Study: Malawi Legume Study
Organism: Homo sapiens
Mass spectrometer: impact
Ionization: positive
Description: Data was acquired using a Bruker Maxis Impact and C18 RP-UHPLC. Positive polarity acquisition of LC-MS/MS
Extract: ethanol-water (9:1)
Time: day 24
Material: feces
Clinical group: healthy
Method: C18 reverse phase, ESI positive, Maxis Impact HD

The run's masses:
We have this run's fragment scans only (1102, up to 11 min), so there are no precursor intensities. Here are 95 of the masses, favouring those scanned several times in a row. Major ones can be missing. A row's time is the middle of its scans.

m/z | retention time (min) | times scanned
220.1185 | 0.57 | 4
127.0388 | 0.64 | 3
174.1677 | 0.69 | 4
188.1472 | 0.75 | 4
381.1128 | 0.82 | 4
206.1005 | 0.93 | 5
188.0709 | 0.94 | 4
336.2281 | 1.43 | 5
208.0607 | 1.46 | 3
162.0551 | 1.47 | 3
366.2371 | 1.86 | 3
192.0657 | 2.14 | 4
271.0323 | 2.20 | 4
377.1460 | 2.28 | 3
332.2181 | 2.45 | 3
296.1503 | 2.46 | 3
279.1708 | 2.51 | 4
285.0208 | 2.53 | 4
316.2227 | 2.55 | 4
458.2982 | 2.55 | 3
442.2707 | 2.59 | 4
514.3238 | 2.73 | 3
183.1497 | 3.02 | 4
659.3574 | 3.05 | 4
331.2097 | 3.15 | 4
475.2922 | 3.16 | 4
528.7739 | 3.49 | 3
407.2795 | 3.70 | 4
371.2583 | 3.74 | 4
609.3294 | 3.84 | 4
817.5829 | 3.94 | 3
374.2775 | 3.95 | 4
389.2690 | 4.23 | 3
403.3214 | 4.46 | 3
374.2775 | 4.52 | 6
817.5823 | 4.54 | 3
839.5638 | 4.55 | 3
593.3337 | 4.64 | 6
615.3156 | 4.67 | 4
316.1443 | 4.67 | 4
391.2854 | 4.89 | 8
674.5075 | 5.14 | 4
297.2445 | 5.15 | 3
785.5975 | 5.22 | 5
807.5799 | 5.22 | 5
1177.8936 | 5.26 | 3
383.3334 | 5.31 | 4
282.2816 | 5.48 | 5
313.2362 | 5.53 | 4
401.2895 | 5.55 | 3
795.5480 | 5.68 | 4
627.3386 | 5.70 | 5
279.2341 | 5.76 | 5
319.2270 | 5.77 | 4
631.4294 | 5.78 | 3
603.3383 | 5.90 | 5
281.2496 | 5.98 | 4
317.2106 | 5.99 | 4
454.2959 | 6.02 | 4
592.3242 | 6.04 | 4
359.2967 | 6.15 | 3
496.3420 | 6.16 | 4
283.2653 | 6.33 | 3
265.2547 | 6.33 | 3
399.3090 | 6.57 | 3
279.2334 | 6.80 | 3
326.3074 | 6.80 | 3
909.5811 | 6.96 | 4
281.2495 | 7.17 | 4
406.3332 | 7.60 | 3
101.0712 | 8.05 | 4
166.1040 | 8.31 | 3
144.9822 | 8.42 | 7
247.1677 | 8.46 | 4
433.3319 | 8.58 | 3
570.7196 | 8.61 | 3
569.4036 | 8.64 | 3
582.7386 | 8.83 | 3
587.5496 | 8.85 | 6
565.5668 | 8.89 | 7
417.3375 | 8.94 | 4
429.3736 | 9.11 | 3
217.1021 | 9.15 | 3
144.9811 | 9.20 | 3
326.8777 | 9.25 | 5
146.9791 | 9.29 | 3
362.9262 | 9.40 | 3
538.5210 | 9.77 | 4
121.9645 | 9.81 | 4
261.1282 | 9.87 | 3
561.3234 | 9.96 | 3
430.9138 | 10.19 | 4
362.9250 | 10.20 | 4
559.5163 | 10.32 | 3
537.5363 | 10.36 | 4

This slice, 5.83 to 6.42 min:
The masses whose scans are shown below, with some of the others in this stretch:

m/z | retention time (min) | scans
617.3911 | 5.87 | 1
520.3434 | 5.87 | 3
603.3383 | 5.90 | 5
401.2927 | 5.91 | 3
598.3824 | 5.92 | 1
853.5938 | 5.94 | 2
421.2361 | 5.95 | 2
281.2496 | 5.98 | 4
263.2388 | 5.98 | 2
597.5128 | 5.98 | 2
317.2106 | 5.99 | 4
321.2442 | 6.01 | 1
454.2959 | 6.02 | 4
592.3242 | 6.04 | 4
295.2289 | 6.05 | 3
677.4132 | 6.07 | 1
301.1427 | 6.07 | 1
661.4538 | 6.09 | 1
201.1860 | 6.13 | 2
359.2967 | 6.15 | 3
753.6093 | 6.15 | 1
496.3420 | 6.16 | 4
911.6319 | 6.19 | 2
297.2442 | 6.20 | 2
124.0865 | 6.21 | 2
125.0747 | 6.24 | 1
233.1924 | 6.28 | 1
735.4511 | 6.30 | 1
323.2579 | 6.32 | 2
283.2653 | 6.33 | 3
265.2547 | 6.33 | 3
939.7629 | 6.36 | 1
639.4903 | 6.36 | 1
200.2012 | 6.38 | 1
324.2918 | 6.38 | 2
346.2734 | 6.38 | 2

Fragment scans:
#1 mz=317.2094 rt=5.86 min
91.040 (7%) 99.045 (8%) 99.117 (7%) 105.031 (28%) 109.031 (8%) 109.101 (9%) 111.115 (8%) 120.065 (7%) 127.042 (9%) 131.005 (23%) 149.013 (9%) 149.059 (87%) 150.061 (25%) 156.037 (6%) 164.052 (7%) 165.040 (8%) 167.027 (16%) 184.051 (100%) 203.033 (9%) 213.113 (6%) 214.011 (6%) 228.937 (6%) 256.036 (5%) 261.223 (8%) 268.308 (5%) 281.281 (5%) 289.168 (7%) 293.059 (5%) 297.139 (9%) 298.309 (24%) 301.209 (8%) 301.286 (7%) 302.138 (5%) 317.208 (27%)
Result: Ion formula probably C20H29O3+. This scan alone may not settle the call. Much of the strong signal is not assigned to this ion.

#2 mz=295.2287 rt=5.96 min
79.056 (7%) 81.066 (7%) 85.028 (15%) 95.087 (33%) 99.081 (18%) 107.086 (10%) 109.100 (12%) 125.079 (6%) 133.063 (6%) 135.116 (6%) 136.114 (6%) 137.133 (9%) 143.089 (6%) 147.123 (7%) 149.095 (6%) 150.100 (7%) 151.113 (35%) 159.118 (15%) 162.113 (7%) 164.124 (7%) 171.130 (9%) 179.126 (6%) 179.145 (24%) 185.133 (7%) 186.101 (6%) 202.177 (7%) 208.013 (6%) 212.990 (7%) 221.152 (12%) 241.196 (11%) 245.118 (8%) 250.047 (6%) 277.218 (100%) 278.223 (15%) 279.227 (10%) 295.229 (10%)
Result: Ion formula probably C18H31O3+. Confidence 0.84.
Assigned peaks:
- 295.229 C18H31O3+ (precursor)
- 277.218 C18H29O2+ loss of H2O
- 241.196 C18H25+ loss of 3 H2O
- 221.152 C14H21O2+ loss of C4H10O
- 159.118 C12H15+
- 151.113 C10H15O+
- 149.095 C10H13O+
- 137.133 C10H17+
- 135.116 C10H15+
- 133.063 C9H9O+
- 109.100 C8H13+
- 107.086 C8H11+
- 99.081 C6H11O+
- 95.087 C7H11+
- 85.028 C4H5O2+
- 79.056 C6H7+

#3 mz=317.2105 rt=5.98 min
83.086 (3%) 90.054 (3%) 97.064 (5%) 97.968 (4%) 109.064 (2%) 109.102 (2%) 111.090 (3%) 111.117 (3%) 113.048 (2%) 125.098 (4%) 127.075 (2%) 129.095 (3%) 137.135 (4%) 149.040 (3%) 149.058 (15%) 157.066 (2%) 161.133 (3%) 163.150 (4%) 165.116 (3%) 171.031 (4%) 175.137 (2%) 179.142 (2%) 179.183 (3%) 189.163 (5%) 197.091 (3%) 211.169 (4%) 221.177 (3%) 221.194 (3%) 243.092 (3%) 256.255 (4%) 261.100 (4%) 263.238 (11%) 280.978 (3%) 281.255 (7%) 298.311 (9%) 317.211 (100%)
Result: Ion formula probably C20H29O3+. This scan alone may not settle the call.

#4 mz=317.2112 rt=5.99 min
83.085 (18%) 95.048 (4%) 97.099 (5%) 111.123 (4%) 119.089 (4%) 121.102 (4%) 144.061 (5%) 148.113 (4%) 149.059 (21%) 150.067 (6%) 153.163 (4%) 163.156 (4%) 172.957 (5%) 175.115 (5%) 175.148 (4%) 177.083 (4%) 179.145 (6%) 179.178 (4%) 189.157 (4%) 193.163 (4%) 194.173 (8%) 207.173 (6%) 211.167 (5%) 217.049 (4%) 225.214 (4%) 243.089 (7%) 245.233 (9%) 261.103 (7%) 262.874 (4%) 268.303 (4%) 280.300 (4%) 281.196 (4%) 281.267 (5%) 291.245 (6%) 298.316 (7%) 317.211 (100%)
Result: Ion formula probably C20H29O3+. This scan alone may not settle the call.

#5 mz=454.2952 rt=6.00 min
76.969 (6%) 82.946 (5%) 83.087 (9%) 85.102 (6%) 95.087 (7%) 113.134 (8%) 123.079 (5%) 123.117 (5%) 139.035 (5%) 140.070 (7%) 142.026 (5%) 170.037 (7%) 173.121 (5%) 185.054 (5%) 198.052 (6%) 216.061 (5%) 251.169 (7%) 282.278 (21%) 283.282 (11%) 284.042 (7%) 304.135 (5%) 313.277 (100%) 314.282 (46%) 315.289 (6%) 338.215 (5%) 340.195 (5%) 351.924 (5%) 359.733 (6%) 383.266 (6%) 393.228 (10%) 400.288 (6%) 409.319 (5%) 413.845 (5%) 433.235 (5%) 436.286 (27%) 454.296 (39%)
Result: Tentatively the lipid LPE 16:0 (C21H44NO7P, [M+H]+). Confidence 0.64.
Assigned peaks:
- 454.296 C21H45NO7P+ (precursor)
- 436.286 C21H43NO6P+ loss of H2O
- 315.289 C19H39O3+
- 313.277 C19H37O3+
- 282.278 C18H36NO+
- 216.061 C5H15NO6P+
- 198.052 C5H13NO5P+
- 142.026 C2H9NO4P+
- 140.070 C7H10NO2+
- 123.117 C9H15+
- 113.134 C8H17+
- 95.087 C7H11+
- 85.102 C6H13+
- 83.087 C6H11+

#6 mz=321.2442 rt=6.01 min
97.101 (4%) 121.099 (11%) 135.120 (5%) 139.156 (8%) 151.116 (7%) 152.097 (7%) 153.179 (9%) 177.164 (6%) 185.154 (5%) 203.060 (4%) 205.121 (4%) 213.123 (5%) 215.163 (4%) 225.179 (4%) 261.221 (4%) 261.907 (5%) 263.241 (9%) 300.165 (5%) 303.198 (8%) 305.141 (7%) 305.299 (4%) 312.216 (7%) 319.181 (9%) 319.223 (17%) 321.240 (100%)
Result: Composition C20H33O3+; not identified further. This scan alone may not settle the call.

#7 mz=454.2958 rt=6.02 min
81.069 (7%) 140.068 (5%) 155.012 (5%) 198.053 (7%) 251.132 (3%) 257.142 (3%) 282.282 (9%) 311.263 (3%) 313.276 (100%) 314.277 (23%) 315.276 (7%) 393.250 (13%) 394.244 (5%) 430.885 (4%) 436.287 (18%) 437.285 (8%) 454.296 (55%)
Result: Tentatively the lipid LPE 16:0 (C21H44NO7P, [M+H]+). Confidence 0.59.
Assigned peaks:
- 454.296 C21H45NO7P+ (precursor)
- 436.287 C21H43NO6P+ loss of H2O
- 313.276 C19H37O3+
- 282.282 C18H36NO+
- 81.069 C6H9+

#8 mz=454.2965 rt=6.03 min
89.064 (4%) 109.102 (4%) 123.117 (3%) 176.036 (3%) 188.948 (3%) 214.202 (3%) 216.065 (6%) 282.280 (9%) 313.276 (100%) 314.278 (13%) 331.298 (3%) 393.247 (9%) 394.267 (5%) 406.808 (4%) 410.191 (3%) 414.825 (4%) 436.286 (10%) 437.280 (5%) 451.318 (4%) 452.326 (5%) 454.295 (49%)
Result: Tentatively the lipid LPE 16:0 (C21H44NO7P, [M+H]+). Confidence 0.58.
Assigned peaks:
- 454.295 C21H45NO7P+ (precursor)
- 436.286 C21H43NO6P+ loss of H2O
- 313.276 C19H37O3+
- 282.280 C18H36NO+
- 109.102 C8H13+

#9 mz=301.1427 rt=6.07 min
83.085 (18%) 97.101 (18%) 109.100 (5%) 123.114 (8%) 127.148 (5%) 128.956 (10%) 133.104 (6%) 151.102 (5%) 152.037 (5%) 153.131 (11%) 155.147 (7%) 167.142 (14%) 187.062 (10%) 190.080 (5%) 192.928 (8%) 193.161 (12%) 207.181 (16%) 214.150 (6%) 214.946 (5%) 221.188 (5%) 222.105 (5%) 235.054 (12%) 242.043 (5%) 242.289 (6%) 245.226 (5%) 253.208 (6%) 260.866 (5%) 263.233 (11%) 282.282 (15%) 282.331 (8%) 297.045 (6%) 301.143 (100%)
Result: Ion formula probably C16H22NaO4+. This scan alone may not settle the call.

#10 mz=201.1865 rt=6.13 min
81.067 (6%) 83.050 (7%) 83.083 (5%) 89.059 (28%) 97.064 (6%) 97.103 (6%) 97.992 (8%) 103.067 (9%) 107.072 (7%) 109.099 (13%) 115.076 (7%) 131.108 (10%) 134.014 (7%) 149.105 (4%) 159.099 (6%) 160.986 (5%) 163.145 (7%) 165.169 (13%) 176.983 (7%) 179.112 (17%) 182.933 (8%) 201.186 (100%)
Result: Ion formula probably C12H25O2+. This scan alone may not settle the call.

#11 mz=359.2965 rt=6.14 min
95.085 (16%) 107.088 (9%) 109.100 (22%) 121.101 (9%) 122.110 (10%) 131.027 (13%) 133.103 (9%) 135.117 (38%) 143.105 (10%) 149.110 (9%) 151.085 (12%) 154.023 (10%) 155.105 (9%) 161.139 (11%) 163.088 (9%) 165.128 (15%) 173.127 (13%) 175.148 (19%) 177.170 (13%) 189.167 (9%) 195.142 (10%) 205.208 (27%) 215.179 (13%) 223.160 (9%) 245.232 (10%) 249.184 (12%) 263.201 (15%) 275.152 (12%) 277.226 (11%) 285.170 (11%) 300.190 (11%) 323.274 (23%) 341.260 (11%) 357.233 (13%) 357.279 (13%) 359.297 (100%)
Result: Ion formula probably C24H39O2+. This scan alone may not settle the call.

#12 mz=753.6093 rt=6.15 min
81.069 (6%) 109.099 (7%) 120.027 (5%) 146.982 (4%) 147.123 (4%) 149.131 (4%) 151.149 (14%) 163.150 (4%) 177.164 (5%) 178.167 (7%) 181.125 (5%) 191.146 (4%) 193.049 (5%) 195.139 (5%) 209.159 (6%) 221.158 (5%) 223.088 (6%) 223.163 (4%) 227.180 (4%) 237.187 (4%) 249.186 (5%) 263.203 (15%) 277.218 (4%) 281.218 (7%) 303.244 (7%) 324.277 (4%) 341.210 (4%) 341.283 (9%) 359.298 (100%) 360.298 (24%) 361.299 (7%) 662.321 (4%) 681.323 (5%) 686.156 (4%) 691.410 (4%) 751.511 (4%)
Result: Ion formula probably C48H81O6+. Confidence 0.57.
Assigned peaks:
- 359.298 C24H39O2+
- 341.283 C24H37O+
- 341.210 C22H29O3+
- 277.218 C18H29O2+
- 263.203 C17H27O2+
- 249.186 C16H25O2+
- 227.180 C17H23+
- 195.139 C12H19O2+
- 193.049 C10H9O4+
- 177.164 C13H21+
- 151.149 C11H19+
- 81.069 C6H9+

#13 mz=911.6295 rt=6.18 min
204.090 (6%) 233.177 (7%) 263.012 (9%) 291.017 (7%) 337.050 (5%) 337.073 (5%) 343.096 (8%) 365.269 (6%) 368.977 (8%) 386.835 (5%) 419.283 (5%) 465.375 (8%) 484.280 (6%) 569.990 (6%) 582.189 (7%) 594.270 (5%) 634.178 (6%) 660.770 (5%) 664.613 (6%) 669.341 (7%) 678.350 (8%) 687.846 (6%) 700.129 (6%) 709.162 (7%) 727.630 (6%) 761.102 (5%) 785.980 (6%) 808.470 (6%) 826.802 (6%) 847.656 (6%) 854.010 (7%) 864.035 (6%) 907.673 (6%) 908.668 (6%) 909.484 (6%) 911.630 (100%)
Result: Composition C45H92NaO16+; not identified further. This ion alone may not settle the call.

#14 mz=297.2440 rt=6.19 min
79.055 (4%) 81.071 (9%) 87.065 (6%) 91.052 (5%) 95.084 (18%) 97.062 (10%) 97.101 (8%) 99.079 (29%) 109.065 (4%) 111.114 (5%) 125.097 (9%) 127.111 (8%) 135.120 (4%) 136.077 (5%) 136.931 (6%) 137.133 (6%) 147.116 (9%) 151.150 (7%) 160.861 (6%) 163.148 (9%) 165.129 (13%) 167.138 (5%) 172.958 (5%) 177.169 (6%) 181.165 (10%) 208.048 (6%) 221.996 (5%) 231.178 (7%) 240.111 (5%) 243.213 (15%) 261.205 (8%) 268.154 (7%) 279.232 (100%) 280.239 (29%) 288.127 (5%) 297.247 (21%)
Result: Ion formula probably C18H33O3+. Confidence 0.83.
Assigned peaks:
- 279.232 C18H31O2+ loss of H2O
- 243.213 C18H27+ loss of 3 H2O
- 165.129 C11H17O+
- 163.148 C12H19+
- 151.150 C11H19+
- 147.116 C11H15+
- 137.133 C10H17+
- 127.111 C8H15O+
- 125.097 C8H13O+
- 109.065 C7H9O+
- 99.079 C6H11O+
- 97.101 C7H13+
- 95.084 C7H11+
- 81.071 C6H9+
- 79.055 C6H7+

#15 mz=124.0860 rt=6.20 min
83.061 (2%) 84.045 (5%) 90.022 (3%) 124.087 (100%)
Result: Composition C6H10N3+; not identified further. This scan alone may not settle the call.

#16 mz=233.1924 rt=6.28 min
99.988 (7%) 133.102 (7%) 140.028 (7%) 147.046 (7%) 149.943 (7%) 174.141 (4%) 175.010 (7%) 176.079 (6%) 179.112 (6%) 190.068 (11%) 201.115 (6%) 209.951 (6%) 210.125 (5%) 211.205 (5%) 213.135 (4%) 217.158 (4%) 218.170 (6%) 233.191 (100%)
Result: Ion formula probably C16H25O+. This scan alone may not settle the call.

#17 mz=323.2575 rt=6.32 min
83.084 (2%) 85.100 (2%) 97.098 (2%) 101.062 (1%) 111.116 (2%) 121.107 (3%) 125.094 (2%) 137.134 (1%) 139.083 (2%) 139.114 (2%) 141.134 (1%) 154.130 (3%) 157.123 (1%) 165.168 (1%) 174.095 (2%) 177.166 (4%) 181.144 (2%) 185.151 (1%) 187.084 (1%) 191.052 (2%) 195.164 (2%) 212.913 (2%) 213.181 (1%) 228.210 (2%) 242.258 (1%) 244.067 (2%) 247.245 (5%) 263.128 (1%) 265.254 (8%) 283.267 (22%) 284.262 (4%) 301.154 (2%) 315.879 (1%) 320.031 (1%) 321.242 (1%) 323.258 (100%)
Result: Ion formula probably C20H35O3+. This scan alone may not settle the call.

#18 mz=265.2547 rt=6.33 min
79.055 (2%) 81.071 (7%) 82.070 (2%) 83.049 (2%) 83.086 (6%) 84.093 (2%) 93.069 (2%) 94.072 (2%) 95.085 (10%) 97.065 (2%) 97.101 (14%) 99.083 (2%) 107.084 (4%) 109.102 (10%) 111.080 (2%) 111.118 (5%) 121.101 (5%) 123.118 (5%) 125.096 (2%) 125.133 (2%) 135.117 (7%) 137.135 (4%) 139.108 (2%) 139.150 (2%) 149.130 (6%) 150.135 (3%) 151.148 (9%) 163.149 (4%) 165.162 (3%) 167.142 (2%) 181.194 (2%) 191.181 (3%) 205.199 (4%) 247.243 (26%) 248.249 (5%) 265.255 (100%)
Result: Composition C18H33O+; not identified further. Confidence 1.00. Likely class: Fatty Acyls.
Assigned peaks:
- 265.255 C18H33O+ (precursor)
- 247.243 C18H31+ loss of H2O
- 191.181 C14H23+ loss of C4H10O
- 181.194 C13H25+ loss of C5H8O
- 167.142 C11H19O+ loss of C7H14
- 163.149 C12H19+
- 151.148 C11H19+
- 139.150 C10H19+
- 135.117 C10H15+
- 125.133 C9H17+
- 125.096 C8H13O+
- 123.118 C9H15+
- 121.101 C9H13+
- 111.118 C8H15+
- 111.080 C7H11O+
- 109.102 C8H13+
- 107.084 C8H11+
- 97.101 C7H13+
- 97.065 C6H9O+
- 95.085 C7H11+
- 93.069 C7H9+
- 83.086 C6H11+
- 83.049 C5H7O+
- 81.071 C6H9+
- 79.055 C6H7+

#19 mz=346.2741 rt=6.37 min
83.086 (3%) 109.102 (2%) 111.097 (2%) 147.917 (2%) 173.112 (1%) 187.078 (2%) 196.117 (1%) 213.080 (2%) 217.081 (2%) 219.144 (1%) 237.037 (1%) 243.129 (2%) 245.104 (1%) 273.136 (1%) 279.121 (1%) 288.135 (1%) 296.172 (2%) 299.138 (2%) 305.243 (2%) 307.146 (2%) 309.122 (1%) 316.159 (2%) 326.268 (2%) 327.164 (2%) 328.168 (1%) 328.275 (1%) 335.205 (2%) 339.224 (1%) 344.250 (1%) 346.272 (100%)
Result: Ion formula probably C20H37NNaO2+. This ion alone may not settle the call.

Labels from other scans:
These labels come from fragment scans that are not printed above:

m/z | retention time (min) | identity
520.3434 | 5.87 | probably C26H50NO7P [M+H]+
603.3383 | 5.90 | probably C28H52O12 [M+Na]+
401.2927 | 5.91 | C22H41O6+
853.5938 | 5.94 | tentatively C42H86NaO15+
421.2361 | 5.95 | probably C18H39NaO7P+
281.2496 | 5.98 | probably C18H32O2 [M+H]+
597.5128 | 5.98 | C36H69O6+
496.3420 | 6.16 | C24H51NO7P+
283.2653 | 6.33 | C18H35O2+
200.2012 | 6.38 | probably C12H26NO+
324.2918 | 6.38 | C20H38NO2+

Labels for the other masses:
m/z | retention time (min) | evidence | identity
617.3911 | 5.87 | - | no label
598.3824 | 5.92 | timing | probably [M+NH4]+ of the molecule that gives 603.3383 (C28H52O12)
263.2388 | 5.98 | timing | probably [M+H-H2O]+ of the molecule that gives 281.2496 (C18H32O2)
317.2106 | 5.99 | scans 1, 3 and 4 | tentatively C20H29O3+ (the spectrum may be mixed)
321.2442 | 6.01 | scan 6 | probably C20H33O3+
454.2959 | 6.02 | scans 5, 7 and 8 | tentatively LPE 16:0, C21H44NO7P [M+H]+
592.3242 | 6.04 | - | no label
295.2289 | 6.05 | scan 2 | tentatively C18H31O3+
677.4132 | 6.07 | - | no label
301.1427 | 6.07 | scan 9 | tentatively C16H22NaO4+
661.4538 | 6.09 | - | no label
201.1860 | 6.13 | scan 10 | tentatively C12H25O2+
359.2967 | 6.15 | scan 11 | tentatively C24H39O2+
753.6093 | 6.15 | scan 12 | tentatively C48H81O6+
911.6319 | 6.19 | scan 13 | probably C45H92NaO16+
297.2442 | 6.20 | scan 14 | tentatively C18H33O3+
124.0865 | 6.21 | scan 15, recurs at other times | probably C6H10N3+ (perhaps background, or a peak's tail)
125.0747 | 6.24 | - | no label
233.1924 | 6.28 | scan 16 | tentatively C16H25O+
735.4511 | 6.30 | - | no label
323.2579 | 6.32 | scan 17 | tentatively C20H35O3+
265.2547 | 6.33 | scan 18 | C18H33O+
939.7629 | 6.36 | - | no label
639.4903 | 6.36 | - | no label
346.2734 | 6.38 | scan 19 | tentatively C20H37NNaO2+

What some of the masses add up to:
- At 5.90 min, 2 masses probably come from one molecule, C28H52O12: 603.3383 [M+Na]+ and 598.3824 [M+NH4]+.
- At 5.98 min, 2 masses probably come from one molecule, C18H32O2: 281.2496 [M+H]+ and 263.2388 [M+H-H2O]+.